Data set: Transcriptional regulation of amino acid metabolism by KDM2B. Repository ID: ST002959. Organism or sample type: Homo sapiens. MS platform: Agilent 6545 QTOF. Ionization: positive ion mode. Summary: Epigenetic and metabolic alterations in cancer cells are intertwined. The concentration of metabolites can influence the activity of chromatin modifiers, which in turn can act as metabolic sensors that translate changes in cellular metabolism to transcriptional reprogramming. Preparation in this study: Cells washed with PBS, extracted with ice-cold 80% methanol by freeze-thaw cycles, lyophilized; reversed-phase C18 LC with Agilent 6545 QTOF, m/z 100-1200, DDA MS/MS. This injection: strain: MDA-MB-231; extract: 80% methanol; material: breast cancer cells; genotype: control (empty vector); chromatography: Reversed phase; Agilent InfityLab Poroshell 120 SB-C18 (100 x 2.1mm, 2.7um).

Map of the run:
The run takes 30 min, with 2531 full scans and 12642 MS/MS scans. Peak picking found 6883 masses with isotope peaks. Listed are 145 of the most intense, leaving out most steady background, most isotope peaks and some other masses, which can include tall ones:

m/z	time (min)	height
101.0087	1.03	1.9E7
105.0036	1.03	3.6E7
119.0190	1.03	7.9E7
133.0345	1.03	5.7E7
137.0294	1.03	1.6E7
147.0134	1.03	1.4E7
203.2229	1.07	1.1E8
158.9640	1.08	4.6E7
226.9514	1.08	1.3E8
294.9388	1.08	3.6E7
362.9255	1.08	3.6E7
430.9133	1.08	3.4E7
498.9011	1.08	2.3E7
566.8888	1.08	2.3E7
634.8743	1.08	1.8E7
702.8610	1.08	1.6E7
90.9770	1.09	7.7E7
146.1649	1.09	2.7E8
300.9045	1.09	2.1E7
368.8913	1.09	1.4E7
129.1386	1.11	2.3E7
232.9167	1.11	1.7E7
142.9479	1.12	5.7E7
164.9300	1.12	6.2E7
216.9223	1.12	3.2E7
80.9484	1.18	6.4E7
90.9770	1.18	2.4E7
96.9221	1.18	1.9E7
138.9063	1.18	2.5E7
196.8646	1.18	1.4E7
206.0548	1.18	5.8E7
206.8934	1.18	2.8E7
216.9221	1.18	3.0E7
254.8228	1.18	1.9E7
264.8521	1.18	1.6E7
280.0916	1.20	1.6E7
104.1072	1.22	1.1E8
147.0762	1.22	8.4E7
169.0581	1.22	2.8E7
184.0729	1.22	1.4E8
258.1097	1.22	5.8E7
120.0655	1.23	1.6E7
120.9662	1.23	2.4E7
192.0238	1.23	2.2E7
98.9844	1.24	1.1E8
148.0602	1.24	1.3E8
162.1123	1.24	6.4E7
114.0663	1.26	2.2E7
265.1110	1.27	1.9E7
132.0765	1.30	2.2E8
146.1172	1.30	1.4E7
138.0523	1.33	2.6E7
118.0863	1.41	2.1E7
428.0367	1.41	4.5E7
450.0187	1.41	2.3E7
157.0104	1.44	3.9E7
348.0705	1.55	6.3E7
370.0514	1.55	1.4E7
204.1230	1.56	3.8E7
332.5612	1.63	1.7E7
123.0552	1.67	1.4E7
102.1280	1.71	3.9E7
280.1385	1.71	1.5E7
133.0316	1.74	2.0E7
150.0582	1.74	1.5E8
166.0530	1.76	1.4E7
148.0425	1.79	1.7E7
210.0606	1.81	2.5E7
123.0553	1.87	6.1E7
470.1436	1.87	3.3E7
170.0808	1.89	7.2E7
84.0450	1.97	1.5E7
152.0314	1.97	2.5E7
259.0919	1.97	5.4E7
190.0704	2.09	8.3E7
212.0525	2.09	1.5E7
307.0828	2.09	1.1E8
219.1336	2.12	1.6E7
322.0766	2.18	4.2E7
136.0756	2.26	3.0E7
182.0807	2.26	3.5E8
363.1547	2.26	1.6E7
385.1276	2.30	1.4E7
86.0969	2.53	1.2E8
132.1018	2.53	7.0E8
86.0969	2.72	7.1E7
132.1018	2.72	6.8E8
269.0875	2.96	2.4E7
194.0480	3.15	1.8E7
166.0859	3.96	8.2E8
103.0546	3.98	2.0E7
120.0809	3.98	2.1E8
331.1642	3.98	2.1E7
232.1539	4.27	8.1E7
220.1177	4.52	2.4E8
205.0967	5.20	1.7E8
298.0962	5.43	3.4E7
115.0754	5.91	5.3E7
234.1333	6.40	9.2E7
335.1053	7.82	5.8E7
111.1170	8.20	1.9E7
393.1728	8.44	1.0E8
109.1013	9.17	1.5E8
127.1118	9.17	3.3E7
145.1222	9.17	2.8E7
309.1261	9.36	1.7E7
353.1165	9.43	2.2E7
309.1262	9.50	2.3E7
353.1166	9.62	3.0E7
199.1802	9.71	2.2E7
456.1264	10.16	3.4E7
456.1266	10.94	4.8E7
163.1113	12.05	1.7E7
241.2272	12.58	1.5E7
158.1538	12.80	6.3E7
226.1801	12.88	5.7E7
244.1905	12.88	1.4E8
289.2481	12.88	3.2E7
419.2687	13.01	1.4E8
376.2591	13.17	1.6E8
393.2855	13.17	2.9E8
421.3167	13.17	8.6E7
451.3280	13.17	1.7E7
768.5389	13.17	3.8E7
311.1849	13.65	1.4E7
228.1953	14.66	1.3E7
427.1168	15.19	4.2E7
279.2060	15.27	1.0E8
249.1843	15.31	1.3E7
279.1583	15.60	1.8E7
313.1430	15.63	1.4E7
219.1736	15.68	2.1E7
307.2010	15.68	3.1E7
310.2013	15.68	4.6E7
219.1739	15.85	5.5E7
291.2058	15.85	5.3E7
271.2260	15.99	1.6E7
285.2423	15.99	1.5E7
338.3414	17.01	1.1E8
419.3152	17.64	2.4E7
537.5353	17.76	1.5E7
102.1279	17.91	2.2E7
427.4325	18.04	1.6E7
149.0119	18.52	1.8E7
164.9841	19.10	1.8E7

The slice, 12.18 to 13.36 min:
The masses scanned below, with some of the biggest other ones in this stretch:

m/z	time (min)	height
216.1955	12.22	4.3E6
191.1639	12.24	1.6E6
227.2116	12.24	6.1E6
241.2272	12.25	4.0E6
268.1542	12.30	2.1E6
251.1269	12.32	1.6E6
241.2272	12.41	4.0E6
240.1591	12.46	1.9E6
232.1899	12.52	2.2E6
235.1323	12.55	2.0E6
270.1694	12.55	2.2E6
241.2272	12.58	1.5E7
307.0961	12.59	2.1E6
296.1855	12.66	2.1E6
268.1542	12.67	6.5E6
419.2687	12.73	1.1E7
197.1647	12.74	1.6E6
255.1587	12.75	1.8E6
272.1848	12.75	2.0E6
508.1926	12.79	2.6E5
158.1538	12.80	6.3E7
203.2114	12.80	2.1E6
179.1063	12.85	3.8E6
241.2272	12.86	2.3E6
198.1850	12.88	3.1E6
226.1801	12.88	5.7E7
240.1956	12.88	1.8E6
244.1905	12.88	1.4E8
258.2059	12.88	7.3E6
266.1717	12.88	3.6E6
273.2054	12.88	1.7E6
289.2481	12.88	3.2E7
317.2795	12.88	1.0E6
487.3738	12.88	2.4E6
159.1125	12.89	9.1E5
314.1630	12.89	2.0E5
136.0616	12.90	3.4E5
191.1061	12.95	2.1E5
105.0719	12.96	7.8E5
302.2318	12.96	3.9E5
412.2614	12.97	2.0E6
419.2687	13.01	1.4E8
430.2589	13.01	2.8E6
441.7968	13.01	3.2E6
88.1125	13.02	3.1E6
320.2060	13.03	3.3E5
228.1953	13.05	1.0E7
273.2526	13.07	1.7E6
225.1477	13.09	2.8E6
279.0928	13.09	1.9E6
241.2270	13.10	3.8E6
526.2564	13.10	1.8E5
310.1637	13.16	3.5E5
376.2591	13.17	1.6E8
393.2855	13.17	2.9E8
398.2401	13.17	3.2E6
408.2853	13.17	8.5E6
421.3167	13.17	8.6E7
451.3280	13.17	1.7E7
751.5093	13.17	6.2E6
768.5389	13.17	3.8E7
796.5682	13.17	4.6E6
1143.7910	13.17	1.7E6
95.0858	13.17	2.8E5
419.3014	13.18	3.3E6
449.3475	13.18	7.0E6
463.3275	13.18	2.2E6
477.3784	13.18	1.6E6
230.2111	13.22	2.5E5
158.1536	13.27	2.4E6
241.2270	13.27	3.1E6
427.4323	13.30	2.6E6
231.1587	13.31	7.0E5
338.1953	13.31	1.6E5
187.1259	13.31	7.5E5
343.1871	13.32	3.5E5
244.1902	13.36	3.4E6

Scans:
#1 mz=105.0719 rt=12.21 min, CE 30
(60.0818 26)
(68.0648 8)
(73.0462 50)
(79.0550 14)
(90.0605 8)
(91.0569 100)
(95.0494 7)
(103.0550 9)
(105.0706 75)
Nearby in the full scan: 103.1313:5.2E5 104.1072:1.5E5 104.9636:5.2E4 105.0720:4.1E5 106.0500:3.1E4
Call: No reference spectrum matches. No confident formula. Mass differences fit CH4O to 73.0462. By mass alone: 103.0550 C8H7+, 79.0550 C6H7+.

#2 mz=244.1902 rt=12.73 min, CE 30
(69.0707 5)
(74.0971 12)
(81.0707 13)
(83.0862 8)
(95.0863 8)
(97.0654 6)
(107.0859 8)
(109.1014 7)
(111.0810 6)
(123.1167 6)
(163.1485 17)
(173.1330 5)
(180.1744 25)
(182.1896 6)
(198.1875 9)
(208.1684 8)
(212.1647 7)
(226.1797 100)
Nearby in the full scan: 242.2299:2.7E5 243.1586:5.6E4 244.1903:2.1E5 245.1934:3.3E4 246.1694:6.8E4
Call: C13H26NO3+; most likely C13H25NO3 as [M+H]+. No structure assigned.

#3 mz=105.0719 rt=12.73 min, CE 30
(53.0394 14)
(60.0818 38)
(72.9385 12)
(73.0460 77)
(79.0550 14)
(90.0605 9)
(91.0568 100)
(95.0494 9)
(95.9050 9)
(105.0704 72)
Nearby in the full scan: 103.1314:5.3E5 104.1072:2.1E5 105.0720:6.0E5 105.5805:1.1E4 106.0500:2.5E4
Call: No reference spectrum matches. No confident formula. Mass differences fit CH4O to 73.0460. By mass alone: 79.0550 C6H7+.

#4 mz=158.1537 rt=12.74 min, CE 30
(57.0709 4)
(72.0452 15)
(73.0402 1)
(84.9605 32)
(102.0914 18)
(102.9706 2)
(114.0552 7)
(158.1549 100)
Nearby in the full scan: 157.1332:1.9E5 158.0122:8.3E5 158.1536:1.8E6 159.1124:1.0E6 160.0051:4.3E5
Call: C9H20NO+; most likely C9H19NO as [M+H]+. No structure assigned.

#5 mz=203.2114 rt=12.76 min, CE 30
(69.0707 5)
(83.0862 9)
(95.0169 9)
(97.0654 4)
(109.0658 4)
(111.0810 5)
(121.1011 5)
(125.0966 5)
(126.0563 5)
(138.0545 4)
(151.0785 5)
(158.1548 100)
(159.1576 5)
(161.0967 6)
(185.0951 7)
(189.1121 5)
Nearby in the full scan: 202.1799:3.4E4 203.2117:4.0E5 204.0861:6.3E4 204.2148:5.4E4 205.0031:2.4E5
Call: Composition C11H27N2O+; not identified further. Estimated probability 0.94.
Peak formulas, by exact mass:
  69.0707 C5H9+
  83.0862 C6H11+
  97.0654 C6H9O+
  111.0810 C7H11O+
  158.1548 C9H20NO+ (loss of C2H7N)

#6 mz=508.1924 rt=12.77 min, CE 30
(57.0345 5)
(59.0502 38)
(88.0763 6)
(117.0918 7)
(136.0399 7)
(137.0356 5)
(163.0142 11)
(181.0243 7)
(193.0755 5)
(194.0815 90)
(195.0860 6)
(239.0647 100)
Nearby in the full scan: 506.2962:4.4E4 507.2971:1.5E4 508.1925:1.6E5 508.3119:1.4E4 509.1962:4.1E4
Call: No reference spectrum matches. No confident formula. By mass alone: 117.0918 C6H13O2+, 88.0763 C4H10NO+.

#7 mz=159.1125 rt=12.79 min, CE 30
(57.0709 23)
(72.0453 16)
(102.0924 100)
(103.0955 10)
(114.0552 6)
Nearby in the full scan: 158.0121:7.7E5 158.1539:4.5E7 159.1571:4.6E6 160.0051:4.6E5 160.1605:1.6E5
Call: C7H15N2O2+; most likely C7H14N2O2 as [M+H]+. No structure assigned. Estimated probability 0.92.
Peak formulas, by exact mass:
  57.0709 C4H9+ (loss of C3H6N2O2)
  72.0453 C3H6NO+ (loss of C4H9NO)
  102.0924 C5H12NO+ (loss of C2H3NO)
  114.0552 C5H8NO2+ (loss of C2H7N)

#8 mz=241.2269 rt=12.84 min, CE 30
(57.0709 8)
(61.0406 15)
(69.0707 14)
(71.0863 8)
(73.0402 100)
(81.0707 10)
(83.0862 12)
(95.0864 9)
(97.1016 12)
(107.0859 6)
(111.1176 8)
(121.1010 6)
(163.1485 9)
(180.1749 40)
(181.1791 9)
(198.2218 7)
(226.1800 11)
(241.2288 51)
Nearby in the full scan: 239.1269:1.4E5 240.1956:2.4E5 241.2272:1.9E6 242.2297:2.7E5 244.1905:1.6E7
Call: Ion formula probably C14H29N2O+. Estimated probability 0.76.
Peak formulas, by exact mass:
  57.0709 C4H9+ (loss of C10H20N2O)
  69.0707 C5H9+ (loss of C9H20N2O)
  71.0863 C5H11+ (loss of C9H18N2O)
  73.0402 C2H5N2O+ (loss of C12H24)
  81.0707 C6H9+ (loss of C8H20N2O)
  83.0862 C6H11+ (loss of C8H18N2O)
  95.0864 C7H11+ (loss of C7H18N2O)
  97.1016 C7H13+ (loss of C7H16N2O)
  107.0859 C8H11+
  111.1176 C8H15+ (loss of C6H14N2O)
  121.1010 C9H13+
  163.1485 C12H19+
  180.1749 C12H22N+ (loss of C2H7NO)
  198.2218 C13H28N+ (loss of HNCO)
  241.2288 C14H29N2O+ (precursor)

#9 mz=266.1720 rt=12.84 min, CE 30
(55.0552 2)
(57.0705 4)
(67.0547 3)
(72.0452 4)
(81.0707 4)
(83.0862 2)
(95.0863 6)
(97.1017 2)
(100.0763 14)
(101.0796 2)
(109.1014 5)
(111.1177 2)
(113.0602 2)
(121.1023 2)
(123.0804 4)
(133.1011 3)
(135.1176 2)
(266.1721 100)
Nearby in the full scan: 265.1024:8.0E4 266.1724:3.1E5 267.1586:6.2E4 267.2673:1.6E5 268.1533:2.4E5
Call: Appears at about the same time as scan 2, and the two masses fit one molecule, C13H25NO3, as [M+H]+ there and [M+Na]+ here. That would make the ion C13H25NNaO3+.
Peak formulas, by exact mass:
  55.0552 C4H7+
  57.0705 C4H9+
  67.0547 C5H7+ (loss of C8H18NNaO3)
  72.0452 C3H6NO+ (loss of C10H19NaO2)
  81.0707 C6H9+ (loss of C7H16NNaO3)
  83.0862 C6H11+ (loss of C7H14NNaO3)
  95.0863 C7H11+ (loss of C6H14NNaO3)
  97.1017 C7H13+ (loss of C6H12NNaO3)
  100.0763 C5H10NO+ (loss of C8H15NaO2)
  109.1014 C8H13+ (loss of C5H12NNaO3)
  111.1177 C8H15+ (loss of C5H10NNaO3)
  113.0602 C6H9O2+ (loss of C7H16NNaO)
  121.1023 C9H13+
  123.0804 C8H11O+
  133.1011 C10H13+
  135.1176 C10H15+
  266.1721 C13H25NNaO3+ (precursor)

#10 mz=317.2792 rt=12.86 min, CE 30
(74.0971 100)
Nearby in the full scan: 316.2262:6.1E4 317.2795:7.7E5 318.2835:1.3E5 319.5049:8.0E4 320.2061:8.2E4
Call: Ion formula probably C17H37N2O3+. Estimated probability 0.65.
Peak formulas, by exact mass:
  74.0971 C4H12N+

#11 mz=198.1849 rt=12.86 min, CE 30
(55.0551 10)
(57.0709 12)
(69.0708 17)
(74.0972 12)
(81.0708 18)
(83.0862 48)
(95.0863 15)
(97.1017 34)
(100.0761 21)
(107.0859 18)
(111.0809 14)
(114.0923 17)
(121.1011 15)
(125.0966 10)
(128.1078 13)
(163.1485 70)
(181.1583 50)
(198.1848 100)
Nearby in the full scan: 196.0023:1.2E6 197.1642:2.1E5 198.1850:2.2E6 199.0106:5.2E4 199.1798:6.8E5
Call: Composition C12H24NO+; not identified further. Estimated probability 1.00.
Peak formulas, by exact mass:
  55.0551 C4H7+ (loss of C8H17NO)
  57.0709 C4H9+ (loss of C8H15NO)
  69.0708 C5H9+ (loss of C7H15NO)
  74.0972 C4H12N+ (loss of C8H12O)
  81.0708 C6H9+ (loss of C6H15NO)
  83.0862 C6H11+ (loss of C6H13NO)
  95.0863 C7H11+ (loss of C5H13NO)
  97.1017 C7H13+ (loss of C5H11NO)
  100.0761 C5H10NO+ (loss of C7H14)
  107.0859 C8H11+
  111.0809 C7H11O+ (loss of C5H13N)
  114.0923 C6H12NO+ (loss of C6H12)
  121.1011 C9H13+
  125.0966 C8H13O+ (loss of C4H11N)
  128.1078 C7H14NO+ (loss of C5H10)
  163.1485 C12H19+ (loss of H2O + NH3)
  198.1848 C12H24NO+ (precursor)

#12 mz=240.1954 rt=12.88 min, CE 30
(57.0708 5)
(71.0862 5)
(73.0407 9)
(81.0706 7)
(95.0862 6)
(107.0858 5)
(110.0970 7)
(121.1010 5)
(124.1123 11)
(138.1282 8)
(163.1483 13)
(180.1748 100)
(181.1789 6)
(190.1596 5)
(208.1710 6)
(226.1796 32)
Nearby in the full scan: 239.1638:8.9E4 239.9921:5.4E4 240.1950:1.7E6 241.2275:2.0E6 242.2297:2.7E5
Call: Composition C14H26NO2+; not identified further. Estimated probability 0.99.
Peak formulas, by exact mass:
  57.0708 C4H9+ (loss of C10H17NO2)
  71.0862 C5H11+ (loss of C9H15NO2)
  81.0706 C6H9+ (loss of C8H17NO2)
  95.0862 C7H11+ (loss of C7H15NO2)
  107.0858 C8H11+ (loss of C6H15NO2)
  110.0970 C7H12N+ (loss of C7H14O2)
  121.1010 C9H13+ (loss of C5H13NO2)
  124.1123 C8H14N+ (loss of C6H12O2)
  138.1282 C9H16N+ (loss of C5H10O2)
  163.1483 C12H19+ (loss of C2H7NO2)
  180.1748 C12H22N+ (loss of C2H4O2)
  190.1596 C13H20N+
  208.1710 C13H22NO+ (loss of CH4O)

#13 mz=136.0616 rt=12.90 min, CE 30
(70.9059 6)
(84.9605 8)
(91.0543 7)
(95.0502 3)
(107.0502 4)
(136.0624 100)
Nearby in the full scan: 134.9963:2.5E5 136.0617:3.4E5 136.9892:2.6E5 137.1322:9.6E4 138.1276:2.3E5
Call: Composition C5H6N5+; not identified further. A better scan would help confirm this.

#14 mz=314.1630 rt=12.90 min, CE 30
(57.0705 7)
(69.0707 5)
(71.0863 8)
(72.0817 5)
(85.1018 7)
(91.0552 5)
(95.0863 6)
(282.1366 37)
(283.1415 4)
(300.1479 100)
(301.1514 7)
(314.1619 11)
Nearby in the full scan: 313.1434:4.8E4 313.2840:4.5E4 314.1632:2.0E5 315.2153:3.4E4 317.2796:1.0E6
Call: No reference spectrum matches. No confident formula. By mass alone: 95.0863 C7H11+, 85.1018 C6H13+, 71.0863 C5H11+, 69.0707 C5H9+, 57.0705 C4H9+.

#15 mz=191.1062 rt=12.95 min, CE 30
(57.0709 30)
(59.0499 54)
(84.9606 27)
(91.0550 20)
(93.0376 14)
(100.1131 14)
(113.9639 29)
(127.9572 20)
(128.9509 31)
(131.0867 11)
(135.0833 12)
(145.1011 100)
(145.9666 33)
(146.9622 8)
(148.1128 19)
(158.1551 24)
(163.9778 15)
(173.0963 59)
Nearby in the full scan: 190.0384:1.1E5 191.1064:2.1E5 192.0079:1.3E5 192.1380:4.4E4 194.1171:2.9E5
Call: Composition C12H15O2+; not identified further. Estimated probability 0.99.
Peak formulas, by exact mass:
  57.0709 C4H9+ (loss of C8H6O2)
  59.0499 C3H7O+ (loss of C9H8O)
  91.0550 C7H7+ (loss of C5H8O2)
  131.0867 C10H11+ (loss of C2H4O2)
  145.1011 C11H13+ (loss of CH2O2)
  173.0963 C12H13O+ (loss of H2O)
Structure candidates for C12H14O2 [M+H]+, most likely first:
  26% Butylphthalide, CCCCC1OC(=O)c2ccccc21
  74% none of these

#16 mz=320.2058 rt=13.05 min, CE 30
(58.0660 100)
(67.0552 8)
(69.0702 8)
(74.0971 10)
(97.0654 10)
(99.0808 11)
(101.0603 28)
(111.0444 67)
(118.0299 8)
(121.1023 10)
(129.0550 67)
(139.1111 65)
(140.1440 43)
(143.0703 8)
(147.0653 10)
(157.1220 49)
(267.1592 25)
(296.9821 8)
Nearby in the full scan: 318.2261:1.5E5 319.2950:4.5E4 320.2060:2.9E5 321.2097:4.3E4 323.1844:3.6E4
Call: Composition C15H30NO6+; not identified further. Estimated probability 0.99.
Peak formulas, by exact mass:
  67.0552 C5H7+
  69.0702 C5H9+
  97.0654 C6H9O+
  99.0808 C6H11O+
  101.0603 C5H9O2+
  111.0444 C6H7O2+
  121.1023 C9H13+
  129.0550 C6H9O3+ (loss of C9H21NO3)
  143.0703 C7H11O3+ (loss of C8H19NO3)
  147.0653 C6H11O4+ (loss of C9H19NO2)
  157.1220 C9H17O2+ (loss of C6H13NO4)
  267.1592 C15H23O4+ (loss of 2 H2O + NH3)

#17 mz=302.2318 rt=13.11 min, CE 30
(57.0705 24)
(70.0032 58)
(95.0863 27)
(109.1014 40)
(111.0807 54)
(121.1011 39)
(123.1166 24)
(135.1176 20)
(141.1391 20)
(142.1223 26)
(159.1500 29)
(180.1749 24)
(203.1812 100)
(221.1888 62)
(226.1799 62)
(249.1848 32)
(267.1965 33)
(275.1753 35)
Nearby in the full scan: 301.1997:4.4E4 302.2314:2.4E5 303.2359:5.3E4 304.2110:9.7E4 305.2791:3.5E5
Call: Composition C16H32NO4+; not identified further. Estimated probability 0.93.
Peak formulas, by exact mass:
  57.0705 C4H9+
  95.0863 C7H11+
  109.1014 C8H13+ (loss of C8H19NO4)
  111.0807 C7H11O+ (loss of C9H21NO3)
  121.1011 C9H13+
  123.1166 C9H15+ (loss of C7H17NO4)
  135.1176 C10H15+
  180.1749 C12H22N+ (loss of C4H10O4)
  203.1812 C15H23+
  267.1965 C16H27O3+ (loss of H2O + NH3)

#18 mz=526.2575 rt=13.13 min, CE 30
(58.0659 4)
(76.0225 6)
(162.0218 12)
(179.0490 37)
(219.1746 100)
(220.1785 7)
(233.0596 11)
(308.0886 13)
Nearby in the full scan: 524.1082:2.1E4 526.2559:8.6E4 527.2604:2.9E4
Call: C25H40N3O7S+; most likely C25H39N3O7S as [M+H]+. No structure assigned. Estimated probability 0.95.
Peak formulas, by exact mass:
  58.0659 C3H8N+
  76.0225 C2H6NS+
  219.1746 C15H23O+
  233.0596 C8H13N2O4S+
  308.0886 C13H14N3O6+

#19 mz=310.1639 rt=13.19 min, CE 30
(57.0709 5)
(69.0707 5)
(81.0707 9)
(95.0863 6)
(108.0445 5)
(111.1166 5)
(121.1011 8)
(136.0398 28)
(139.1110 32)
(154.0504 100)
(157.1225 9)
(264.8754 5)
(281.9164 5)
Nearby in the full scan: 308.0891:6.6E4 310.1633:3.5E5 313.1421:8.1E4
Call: Composition C16H24NO5+; not identified further. Estimated probability 0.95. Likely class: Benzene and substituted derivatives.
Peak formulas, by exact mass:
  57.0709 C4H9+
  69.0707 C5H9+
  81.0707 C6H9+
  95.0863 C7H11+
  108.0445 C6H6NO+
  111.1166 C8H15+ (loss of C8H9NO5)
  121.1011 C9H13+ (loss of C7H11NO5)
  136.0398 C7H6NO2+ (loss of C9H18O3)
  154.0504 C7H8NO3+ (loss of C9H16O2)
  157.1225 C9H17O2+ (loss of C7H7NO3)

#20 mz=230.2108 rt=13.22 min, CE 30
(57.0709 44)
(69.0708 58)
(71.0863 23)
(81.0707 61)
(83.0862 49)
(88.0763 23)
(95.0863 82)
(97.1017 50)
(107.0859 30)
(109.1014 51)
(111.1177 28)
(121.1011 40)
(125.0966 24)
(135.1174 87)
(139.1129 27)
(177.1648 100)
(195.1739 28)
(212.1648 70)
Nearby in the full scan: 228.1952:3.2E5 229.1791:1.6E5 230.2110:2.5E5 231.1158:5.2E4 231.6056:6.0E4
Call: Composition C13H28NO2+; not identified further. Estimated probability 1.00.
Peak formulas, by exact mass:
  57.0709 C4H9+ (loss of C9H19NO2)
  69.0708 C5H9+ (loss of C8H19NO2)
  71.0863 C5H11+ (loss of C8H17NO2)
  81.0707 C6H9+
  83.0862 C6H11+ (loss of C7H17NO2)
  95.0863 C7H11+
  97.1017 C7H13+ (loss of C6H15NO2)
  107.0859 C8H11+
  109.1014 C8H13+
  111.1177 C8H15+ (loss of C5H13NO2)
  121.1011 C9H13+
  125.0966 C8H13O+
  135.1174 C10H15+
  177.1648 C13H21+ (loss of 2 H2O + NH3)

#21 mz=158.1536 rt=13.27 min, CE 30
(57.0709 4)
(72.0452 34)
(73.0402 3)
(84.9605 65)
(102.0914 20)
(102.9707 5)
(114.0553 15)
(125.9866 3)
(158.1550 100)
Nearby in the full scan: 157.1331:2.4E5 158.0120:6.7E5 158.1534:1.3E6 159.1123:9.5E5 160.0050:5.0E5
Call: C9H20NO+; most likely C9H19NO as [M+H]+. No structure assigned.

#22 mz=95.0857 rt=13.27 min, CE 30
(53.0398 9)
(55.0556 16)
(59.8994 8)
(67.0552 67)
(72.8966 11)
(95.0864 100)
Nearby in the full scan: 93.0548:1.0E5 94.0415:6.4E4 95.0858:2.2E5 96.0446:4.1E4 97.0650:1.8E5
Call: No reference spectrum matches. No confident formula. Mass differences fit C2H4 to 67.0552, C3H6 to 53.0398.

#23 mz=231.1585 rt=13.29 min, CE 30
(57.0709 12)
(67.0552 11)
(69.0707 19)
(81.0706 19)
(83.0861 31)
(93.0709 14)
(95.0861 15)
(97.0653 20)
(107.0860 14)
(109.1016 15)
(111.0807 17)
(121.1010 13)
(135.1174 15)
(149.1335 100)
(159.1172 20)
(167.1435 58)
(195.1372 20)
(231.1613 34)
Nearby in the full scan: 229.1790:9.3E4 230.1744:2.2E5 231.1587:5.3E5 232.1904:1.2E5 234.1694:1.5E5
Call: Dodecanedioic acid, C12H22O4, [M+H]+, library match (level 2). SMILES O=C(O)CCCCCCCCCCC(=O)O Chain isomers are possible.
Peak formulas, by exact mass:
  57.0709 C4H9+ (loss of C8H14O4)
  67.0552 C5H7+ (loss of C7H16O4)
  69.0707 C5H9+ (loss of C7H14O4)
  81.0706 C6H9+ (loss of C6H14O4)
  83.0861 C6H11+ (loss of C6H12O4)
  93.0709 C7H9+
  95.0861 C7H11+ (loss of C5H12O4)
  97.0653 C6H9O+ (loss of C6H14O3)
  107.0860 C8H11+
  109.1016 C8H13+ (loss of C4H10O4)
  111.0807 C7H11O+ (loss of C5H12O3)
  121.1010 C9H13+
  135.1174 C10H15+
  149.1335 C11H17+
  159.1172 C12H15+
  167.1435 C11H19O+ (loss of CH2O2 + H2O)
  231.1613 C12H23O4+ (precursor)

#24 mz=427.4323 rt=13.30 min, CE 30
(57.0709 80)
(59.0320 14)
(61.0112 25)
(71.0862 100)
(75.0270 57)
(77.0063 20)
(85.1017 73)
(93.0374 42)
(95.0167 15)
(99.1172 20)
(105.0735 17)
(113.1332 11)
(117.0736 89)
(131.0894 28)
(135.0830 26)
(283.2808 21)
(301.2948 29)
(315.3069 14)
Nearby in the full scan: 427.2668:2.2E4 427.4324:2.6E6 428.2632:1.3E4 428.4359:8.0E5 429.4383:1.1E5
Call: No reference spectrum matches. No confident formula. By mass alone: 113.1332 C8H17+, 99.1172 C7H15+, 85.1017 C6H13+, 71.0862 C5H11+.

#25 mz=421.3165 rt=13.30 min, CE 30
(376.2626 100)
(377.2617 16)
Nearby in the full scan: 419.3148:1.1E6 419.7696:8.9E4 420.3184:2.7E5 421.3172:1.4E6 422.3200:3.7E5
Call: Ion formula probably C23H41N4O3+.

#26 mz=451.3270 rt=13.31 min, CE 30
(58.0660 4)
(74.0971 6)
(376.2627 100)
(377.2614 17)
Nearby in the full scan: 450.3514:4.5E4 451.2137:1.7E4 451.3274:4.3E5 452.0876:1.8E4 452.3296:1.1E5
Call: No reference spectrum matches. Ranked ion formulas (unconfirmed): C24H43N4O4+, score 0.52. The first would be C24H42N4O4 as [M+H]+. Under C24H43N4O4+: peaks explained: 74.0971 C4H12N+, 58.0660 C3H8N+.

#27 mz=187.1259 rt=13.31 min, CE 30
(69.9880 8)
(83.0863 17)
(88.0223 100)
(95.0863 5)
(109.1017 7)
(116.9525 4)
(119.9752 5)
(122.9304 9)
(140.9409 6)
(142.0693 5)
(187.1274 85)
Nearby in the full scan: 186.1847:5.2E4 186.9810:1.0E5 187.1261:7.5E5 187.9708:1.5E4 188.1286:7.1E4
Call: Tentatively 3-cyclohexyl-1,1-dimethylthiourea, CN(C)C(=S)NC1CCCCC1 (C9H18N2S, [M+H]+). Estimated probability 0.60.
Peak formulas, by exact mass:
  83.0863 C6H11+ (loss of C3H8N2S)
  88.0223 C3H6NS+ (loss of C6H13N)
  95.0863 C7H11+ (loss of C2H8N2S)
  109.1017 C8H13+ (loss of CH6N2S)
  142.0693 C7H12NS+ (loss of C2H7N)
  187.1274 C9H19N2S+ (precursor)
Structure candidates for C9H18N2S [M+H]+, most likely first:
  60% 3-cyclohexyl-1,1-dimethylthiourea, CN(C)C(=S)NC1CCCCC1
  40% none of these

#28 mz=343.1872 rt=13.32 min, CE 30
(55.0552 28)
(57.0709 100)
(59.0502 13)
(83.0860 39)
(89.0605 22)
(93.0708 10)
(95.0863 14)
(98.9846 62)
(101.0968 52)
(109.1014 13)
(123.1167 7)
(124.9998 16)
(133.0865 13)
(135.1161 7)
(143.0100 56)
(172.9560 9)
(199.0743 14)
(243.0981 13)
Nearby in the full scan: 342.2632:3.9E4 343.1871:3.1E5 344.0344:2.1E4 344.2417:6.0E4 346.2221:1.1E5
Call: C14H32O7P+; most likely C14H31O7P as [M+H]+. No structure assigned. Estimated probability 0.95.
Peak formulas, by exact mass:
  55.0552 C4H7+
  57.0709 C4H9+
  59.0502 C3H7O+
  83.0860 C6H11+
  89.0605 C4H9O2+
  93.0708 C7H9+
  95.0863 C7H11+
  98.9846 H4O4P+
  101.0968 C6H13O+
  109.1014 C8H13+
  123.1167 C9H15+
  124.9998 C2H6O4P+
  133.0865 C6H13O3+
  143.0100 C2H8O5P+
  199.0743 C6H16O5P+ (loss of C8H16O2)

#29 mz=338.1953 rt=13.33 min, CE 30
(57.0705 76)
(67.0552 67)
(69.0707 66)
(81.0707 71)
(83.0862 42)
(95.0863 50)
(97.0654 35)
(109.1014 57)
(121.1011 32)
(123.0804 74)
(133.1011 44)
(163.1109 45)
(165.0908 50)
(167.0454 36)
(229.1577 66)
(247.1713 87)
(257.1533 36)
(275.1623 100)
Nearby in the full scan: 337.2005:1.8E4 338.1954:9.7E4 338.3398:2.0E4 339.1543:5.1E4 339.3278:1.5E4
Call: Ion formula probably C18H28NO5+. Estimated probability 0.70.
Peak formulas, by exact mass:
  57.0705 C4H9+
  67.0552 C5H7+
  69.0707 C5H9+
  81.0707 C6H9+
  83.0862 C6H11+
  95.0863 C7H11+
  97.0654 C6H9O+
  109.1014 C8H13+
  121.1011 C9H13+
  123.0804 C8H11O+
  133.1011 C10H13+
  165.0908 C10H13O2+ (loss of C8H15NO3)

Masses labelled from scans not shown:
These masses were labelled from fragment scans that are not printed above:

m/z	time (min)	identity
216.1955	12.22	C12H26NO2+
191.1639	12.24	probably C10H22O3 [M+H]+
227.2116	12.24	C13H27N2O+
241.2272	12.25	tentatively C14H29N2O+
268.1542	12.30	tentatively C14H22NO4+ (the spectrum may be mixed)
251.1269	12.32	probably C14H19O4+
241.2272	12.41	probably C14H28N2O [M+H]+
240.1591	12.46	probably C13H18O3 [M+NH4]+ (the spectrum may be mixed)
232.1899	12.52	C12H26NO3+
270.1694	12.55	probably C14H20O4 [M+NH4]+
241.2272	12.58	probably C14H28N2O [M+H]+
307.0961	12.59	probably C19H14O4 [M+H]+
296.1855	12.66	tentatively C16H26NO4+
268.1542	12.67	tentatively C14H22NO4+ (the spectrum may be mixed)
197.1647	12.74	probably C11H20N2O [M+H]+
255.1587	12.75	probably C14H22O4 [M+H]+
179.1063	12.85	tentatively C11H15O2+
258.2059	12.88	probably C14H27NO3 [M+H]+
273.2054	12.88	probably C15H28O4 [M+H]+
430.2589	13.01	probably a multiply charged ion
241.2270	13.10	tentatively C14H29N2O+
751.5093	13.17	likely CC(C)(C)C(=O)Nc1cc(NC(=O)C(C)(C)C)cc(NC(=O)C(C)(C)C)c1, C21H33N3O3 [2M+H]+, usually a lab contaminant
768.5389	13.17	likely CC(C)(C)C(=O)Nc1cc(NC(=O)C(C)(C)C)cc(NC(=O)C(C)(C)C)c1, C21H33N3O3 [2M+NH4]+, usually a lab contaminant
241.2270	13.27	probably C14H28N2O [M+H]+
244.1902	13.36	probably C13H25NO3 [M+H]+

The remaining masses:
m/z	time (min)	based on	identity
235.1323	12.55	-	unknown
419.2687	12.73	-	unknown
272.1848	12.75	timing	probably [M+NH4]+ of the molecule that gives 255.1587 (C14H22O4)
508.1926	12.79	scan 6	unknown
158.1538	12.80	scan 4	probably C9H19NO [M+H]+
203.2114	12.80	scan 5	C11H27N2O+
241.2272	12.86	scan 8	tentatively C14H29N2O+
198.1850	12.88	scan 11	C12H24NO+
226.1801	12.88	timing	probably [M+H-H2O]+ of the molecule that gives 244.1905 (C13H25NO3)
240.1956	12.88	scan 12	C14H26NO2+
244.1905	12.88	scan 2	probably C13H25NO3 [M+H]+
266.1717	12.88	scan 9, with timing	probably [M+Na]+ of the molecule that gives 244.1905 (C13H25NO3)
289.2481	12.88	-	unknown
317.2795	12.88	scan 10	tentatively C17H37N2O3+
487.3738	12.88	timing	probably [2M+H]+ of the molecule that gives 244.1905 (C13H25NO3)
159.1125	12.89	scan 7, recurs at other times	probably C7H14N2O2 [M+H]+ (perhaps background, or a peak's tail)
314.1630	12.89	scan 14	unknown
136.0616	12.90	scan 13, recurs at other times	probably C5H6N5+ (perhaps background, or a peak's tail)
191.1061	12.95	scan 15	C12H15O2+
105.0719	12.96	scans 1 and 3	unknown
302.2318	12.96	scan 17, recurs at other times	C16H32NO4+ (perhaps background, or a peak's tail)
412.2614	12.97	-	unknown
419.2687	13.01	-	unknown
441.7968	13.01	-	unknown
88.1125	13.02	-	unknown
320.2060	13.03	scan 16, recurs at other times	C15H30NO6+ (perhaps background, or a peak's tail)
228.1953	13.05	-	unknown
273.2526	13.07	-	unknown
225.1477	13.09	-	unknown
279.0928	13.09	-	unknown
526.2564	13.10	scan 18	probably C25H39N3O7S [M+H]+
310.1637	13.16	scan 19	C16H24NO5+
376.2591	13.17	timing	probably [M+H]+ of the molecule that gives 768.5389 (C21H33N3O3), usually a lab contaminant
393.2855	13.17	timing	probably [M+NH4]+ of the molecule that gives 768.5389 (C21H33N3O3), usually a lab contaminant
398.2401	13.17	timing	probably [M+Na]+ of the molecule that gives 751.5093 (C21H33N3O3), usually a lab contaminant
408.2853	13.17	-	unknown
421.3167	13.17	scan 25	tentatively C23H41N4O3+
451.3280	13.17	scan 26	unknown
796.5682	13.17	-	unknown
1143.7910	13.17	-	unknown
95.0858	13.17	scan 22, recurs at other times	unknown (perhaps background, or a peak's tail)
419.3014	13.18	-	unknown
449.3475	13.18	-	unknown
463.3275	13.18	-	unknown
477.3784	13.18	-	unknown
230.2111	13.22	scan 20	C13H28NO2+
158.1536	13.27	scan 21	probably C9H19NO [M+H]+
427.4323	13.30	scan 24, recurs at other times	unknown (perhaps background, or a peak's tail)
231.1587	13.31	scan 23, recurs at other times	putatively Dodecanedioic acid or an isomer, C12H22O4 [M+H]+ (perhaps background, or a peak's tail)
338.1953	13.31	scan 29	tentatively C18H28NO5+
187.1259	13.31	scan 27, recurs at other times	tentatively 3-cyclohexyl-1,1-dimethylthiourea, C9H18N2S [M+H]+ (perhaps background, or a peak's tail)
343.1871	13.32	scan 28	probably C14H31O7P [M+H]+

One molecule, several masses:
- At 12.75 min, 2 masses probably come from one molecule, C14H22O4: 255.1587 [M+H]+ and 272.1848 [M+NH4]+.
- At 12.88 min, 4 masses probably come from one molecule, C13H25NO3: 244.1905 [M+H]+, 266.1717 [M+Na]+, 226.1801 [M+H-H2O]+ and 487.3738 [2M+H]+.
- At 13.17 min, 3 masses probably come from one molecule, likely CC(C)(C)C(=O)Nc1cc(NC(=O)C(C)(C)C)cc(NC(=O)C(C)(C)C)c1 (C21H33N3O3), usually a lab contaminant: 768.5389 [2M+NH4]+, 376.2591 [M+H]+ and 393.2855 [M+NH4]+.
- At 13.17 min, 2 masses probably come from one molecule, likely CC(C)(C)C(=O)Nc1cc(NC(=O)C(C)(C)C)cc(NC(=O)C(C)(C)C)c1 (C21H33N3O3), usually a lab contaminant: 751.5093 [2M+H]+ and 398.2401 [M+Na]+.